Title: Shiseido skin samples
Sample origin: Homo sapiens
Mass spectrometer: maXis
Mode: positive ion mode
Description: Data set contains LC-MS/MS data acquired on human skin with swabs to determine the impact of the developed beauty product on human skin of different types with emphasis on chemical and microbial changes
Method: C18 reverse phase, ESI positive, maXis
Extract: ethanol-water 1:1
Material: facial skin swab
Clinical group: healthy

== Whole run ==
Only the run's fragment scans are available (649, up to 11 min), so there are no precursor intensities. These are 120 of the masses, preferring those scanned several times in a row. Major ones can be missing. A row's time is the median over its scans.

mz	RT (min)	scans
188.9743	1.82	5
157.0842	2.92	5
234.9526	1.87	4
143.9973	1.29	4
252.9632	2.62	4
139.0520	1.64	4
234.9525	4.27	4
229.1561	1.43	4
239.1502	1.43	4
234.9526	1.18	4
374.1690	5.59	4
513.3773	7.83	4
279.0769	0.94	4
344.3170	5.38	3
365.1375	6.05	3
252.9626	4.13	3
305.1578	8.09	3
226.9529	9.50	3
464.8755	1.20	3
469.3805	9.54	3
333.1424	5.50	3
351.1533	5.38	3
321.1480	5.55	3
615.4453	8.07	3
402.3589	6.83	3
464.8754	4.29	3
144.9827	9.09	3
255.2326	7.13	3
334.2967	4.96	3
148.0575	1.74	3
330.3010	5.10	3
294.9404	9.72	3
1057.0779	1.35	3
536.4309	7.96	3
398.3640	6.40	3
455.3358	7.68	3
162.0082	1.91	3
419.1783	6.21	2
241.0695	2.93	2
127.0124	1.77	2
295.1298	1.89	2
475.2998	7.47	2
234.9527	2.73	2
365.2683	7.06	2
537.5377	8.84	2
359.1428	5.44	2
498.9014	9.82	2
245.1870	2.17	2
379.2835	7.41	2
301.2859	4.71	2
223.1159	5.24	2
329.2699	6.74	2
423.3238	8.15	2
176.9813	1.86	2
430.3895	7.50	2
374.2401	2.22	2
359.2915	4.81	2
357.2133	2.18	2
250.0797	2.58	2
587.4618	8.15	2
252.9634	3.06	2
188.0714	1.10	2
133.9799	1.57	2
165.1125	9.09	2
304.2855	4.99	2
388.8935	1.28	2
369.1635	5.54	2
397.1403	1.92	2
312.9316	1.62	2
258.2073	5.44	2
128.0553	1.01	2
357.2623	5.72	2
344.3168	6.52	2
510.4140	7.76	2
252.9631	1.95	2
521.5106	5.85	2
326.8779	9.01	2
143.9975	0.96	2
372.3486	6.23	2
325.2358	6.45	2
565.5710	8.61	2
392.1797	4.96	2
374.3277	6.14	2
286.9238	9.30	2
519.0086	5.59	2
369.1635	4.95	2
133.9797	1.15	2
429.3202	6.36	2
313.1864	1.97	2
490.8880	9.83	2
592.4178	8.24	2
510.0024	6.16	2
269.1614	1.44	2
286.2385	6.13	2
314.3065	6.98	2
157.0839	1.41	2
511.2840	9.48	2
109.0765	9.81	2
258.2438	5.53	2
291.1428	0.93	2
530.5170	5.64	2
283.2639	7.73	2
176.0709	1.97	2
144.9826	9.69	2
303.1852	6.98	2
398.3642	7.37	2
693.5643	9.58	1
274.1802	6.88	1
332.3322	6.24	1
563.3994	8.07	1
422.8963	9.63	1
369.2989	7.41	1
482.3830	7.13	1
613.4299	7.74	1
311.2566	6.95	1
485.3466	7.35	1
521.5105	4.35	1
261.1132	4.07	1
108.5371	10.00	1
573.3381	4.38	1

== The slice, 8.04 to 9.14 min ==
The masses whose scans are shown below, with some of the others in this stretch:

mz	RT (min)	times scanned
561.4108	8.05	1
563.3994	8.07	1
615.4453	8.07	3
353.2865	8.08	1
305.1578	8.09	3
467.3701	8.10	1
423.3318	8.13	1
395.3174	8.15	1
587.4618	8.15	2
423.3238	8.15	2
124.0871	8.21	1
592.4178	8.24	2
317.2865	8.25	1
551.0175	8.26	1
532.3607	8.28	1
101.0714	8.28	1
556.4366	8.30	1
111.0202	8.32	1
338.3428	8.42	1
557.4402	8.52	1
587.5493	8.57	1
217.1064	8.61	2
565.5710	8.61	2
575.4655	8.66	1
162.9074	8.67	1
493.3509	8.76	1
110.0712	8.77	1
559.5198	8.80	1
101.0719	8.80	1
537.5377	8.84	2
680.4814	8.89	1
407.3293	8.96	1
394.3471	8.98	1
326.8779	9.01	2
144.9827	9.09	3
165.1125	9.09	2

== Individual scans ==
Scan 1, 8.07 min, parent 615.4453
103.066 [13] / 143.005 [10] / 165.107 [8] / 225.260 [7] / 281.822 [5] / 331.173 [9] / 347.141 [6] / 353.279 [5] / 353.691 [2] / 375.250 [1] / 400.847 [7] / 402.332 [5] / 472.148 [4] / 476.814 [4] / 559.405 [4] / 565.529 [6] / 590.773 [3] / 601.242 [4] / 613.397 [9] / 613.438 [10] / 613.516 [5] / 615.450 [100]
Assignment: Best ion formula, uncertain: C32H64NaO9+. Another ion of the same compound would help confirm this.

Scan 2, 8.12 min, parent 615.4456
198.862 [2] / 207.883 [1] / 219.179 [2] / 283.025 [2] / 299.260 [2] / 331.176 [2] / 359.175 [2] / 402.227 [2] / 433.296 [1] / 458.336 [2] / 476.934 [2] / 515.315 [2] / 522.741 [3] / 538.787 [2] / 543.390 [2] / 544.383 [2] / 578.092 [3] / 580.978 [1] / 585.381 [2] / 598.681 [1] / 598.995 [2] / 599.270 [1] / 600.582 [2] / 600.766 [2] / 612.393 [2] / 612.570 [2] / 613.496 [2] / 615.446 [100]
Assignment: Best ion formula, uncertain: C32H64NaO9+. Another ion of the same compound would help confirm this.

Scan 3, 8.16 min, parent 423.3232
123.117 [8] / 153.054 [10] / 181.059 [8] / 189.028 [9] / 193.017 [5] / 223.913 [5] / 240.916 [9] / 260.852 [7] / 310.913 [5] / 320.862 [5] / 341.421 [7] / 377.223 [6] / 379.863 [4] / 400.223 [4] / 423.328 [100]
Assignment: Best ion formula, uncertain: C27H44NaO2+. Another ion of the same compound would help confirm this.

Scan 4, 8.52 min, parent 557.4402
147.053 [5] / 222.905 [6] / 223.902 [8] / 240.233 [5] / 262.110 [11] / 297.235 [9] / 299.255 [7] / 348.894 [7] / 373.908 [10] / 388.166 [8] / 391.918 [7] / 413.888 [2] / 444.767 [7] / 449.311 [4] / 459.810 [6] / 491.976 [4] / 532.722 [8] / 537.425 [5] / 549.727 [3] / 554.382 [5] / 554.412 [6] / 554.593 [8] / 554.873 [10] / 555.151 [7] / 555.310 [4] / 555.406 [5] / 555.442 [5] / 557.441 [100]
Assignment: Ion formula C30H62NaO7+; adduct and structure open. Another ion of the same compound would help confirm this.

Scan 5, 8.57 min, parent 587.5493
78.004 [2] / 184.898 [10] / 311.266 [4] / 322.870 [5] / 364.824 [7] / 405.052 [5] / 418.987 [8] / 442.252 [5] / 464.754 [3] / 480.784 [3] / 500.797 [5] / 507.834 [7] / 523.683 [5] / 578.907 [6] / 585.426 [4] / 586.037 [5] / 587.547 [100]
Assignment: Ion formula C36H72N2NaO2+; adduct and structure open. Another ion of the same compound would help confirm this.

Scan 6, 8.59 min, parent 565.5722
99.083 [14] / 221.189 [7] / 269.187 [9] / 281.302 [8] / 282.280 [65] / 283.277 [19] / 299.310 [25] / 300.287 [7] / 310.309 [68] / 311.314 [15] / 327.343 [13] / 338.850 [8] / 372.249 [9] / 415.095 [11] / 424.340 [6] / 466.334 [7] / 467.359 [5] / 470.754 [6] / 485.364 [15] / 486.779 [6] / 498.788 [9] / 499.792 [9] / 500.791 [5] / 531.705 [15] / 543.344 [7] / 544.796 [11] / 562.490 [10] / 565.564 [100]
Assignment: Ion formula C36H73N2O2+; adduct and structure open. This scan alone may not settle the call.

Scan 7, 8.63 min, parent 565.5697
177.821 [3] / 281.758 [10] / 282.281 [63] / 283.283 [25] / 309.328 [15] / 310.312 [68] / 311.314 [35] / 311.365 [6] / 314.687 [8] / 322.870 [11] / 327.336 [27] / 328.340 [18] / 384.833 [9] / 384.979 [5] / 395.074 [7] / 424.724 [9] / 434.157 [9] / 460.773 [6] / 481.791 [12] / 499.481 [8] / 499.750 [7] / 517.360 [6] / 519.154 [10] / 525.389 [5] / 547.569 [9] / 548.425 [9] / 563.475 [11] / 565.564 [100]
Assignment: Best ion formula, uncertain: C36H73N2O2+.

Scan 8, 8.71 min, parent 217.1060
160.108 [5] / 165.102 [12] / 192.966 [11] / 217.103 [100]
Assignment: Likely inorganic or metal-containing ion. This scan alone may not settle the call. Estimated probability 0.71.

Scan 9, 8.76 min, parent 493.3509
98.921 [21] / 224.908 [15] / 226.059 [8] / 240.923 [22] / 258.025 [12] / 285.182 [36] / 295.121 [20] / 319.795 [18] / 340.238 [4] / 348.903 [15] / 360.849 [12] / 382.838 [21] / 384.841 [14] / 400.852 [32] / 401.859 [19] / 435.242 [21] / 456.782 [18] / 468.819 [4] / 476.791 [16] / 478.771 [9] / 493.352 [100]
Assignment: Best ion formula, uncertain: C27H50NaO6+. This scan alone may not settle the call. Much of the strong signal is not assigned to this ion.

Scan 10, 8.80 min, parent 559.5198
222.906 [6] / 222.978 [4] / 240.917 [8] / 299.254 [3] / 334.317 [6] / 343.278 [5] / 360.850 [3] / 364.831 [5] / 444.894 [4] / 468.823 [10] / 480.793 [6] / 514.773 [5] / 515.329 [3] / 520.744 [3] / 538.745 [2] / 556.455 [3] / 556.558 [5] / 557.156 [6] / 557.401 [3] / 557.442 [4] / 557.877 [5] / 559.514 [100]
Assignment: Best ion formula, uncertain: C34H68N2NaO2+. Another ion of the same compound would help confirm this.

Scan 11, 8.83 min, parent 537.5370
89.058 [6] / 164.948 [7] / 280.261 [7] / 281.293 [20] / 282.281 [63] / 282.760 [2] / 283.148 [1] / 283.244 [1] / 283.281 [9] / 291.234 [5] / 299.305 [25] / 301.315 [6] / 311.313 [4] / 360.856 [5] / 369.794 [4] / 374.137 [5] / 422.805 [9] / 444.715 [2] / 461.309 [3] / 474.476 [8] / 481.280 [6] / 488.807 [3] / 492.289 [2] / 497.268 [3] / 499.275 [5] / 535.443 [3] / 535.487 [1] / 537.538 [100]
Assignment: Tentatively N-[2-(hexadecanoylamino)ethyl]hexadecanamide, CCCCCCCCCCCCCCCC(=O)NCCNC(=O)CCCCCCCCCCCCCCC or a related isomer (C34H68N2O2, [M+H]+). Estimated probability 0.66. Class: Fatty Acyls.
Peak assignments: 280.261 C18H34NO+; 281.293 C18H37N2+; 282.281 C18H36NO+; 291.234 C19H31O2+; 299.305 C18H39N2O+; 537.538 C34H69N2O2+ (precursor)

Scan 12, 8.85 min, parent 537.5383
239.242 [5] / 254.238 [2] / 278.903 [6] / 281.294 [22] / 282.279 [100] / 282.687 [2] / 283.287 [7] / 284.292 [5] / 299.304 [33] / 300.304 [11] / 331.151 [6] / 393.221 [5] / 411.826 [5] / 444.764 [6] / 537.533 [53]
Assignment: [M+H]+ of C34H68N2O2; probably N-[2-(hexadecanoylamino)ethyl]hexadecanamide, CCCCCCCCCCCCCCCC(=O)NCCNC(=O)CCCCCCCCCCCCCCC or a near isomer. Estimated probability 0.70. Class: Fatty Acyls.
Peak assignments: 281.294 C18H37N2+; 282.279 C18H36NO+; 284.292 C18H38NO+; 299.304 C18H39N2O+; 537.533 C34H69N2O2+ (precursor)

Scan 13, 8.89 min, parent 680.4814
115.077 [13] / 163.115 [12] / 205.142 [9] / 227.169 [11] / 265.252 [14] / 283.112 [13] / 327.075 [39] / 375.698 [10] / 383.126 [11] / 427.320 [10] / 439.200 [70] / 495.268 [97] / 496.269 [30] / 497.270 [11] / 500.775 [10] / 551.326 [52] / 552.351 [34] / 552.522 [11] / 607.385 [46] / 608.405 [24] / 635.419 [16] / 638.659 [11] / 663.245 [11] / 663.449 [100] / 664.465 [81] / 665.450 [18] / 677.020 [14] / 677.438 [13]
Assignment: Best ion formula, uncertain: C42H67NO4P+. Another ion of the same compound would help confirm this. Estimated probability 0.76.
Peak assignments: 265.252 C18H33O+; 327.075 C18H16O4P+; 439.200 C26H32O4P+; 495.268 C30H40O4P+ (C12H27N lost); 551.326 C34H48O4P+ (C8H19N lost); 607.385 C38H56O4P+ (C4H11N lost); 635.419 C40H60O4P+ (C2H7N lost); 663.449 C42H64O4P+ (NH3 lost)

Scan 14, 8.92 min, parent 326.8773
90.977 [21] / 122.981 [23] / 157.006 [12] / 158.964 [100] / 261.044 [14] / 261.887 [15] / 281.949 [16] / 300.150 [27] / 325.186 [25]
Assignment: Probably not a sample metabolite as such: salt cluster ion, C2H4O4Cl2F3Na3K+. This scan alone may not settle the call. Estimated probability 0.93.

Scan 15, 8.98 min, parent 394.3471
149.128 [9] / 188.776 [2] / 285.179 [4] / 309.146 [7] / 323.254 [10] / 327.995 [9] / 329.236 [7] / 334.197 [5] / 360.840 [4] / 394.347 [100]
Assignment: Best ion formula, uncertain: C28H44N+. This scan alone may not settle the call.

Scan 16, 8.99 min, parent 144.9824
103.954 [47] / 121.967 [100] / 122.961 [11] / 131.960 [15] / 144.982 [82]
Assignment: Likely inorganic or metal-containing ion. Estimated probability 0.80.

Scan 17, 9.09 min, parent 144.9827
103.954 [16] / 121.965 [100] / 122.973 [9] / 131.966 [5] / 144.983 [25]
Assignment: Best ion formula, uncertain: C5H2N2NaS+. This scan alone may not settle the call. Much of the strong signal is not assigned to this ion.

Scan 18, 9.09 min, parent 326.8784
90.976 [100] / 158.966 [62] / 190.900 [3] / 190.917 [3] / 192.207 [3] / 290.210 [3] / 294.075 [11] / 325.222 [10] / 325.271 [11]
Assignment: Likely inorganic or metal-containing ion. Estimated probability 0.80.

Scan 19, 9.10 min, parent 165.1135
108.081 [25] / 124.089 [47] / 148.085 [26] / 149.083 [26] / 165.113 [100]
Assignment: Best ion formula, uncertain: C8H13N4+. Estimated probability 0.79.
Peak assignments: 108.081 C7H10N+ (CH3N3 lost); 148.085 C8H10N3+ (NH3 lost); 149.083 C7H9N4+ (CH4 lost); 165.113 C8H13N4+ (precursor)

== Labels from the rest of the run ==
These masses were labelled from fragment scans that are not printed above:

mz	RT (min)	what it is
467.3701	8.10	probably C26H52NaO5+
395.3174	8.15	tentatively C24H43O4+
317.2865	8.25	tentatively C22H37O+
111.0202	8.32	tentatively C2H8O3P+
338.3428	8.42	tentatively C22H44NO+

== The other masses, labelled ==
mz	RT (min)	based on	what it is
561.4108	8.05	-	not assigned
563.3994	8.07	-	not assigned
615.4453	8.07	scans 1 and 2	tentatively C32H64NaO9+
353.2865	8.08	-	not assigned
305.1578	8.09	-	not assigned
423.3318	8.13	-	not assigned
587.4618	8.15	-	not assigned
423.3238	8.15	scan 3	tentatively C27H44NaO2+
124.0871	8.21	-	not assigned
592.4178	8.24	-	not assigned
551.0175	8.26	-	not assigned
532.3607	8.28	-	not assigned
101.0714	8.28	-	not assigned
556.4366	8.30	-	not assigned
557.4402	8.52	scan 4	probably C30H62NaO7+
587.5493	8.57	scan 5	probably C36H72N2NaO2+
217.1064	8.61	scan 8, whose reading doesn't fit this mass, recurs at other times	not assigned (perhaps background, or a peak's tail)
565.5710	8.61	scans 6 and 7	probably C36H73N2O2+
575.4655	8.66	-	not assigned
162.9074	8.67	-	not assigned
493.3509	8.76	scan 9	tentatively C27H50NaO6+ (the spectrum may be mixed)
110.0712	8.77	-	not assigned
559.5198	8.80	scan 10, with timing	probably [M+Na]+ of the molecule that gives 537.5377 (likely N-[2-(hexadecanoylamino)ethyl]hexadecanamide or an isomer), usually a lab contaminant
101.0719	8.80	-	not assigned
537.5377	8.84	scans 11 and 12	likely N-[2-(hexadecanoylamino)ethyl]hexadecanamide or an isomer, C34H68N2O2 [M+H]+, usually a lab contaminant
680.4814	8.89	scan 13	tentatively C42H67NO4P+
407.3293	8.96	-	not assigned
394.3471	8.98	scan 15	tentatively C28H44N+
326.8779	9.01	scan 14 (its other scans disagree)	probably a salt cluster ion
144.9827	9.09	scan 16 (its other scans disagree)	probably an inorganic or metal-containing ion
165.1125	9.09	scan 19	tentatively C8H13N4+

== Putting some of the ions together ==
- At 8.84 min, 2 masses probably come from one molecule, likely N-[2-(hexadecanoylamino)ethyl]hexadecanamide or an isomer (C34H68N2O2), usually a lab contaminant: 537.5377 [M+H]+ and 559.5198 [M+Na]+.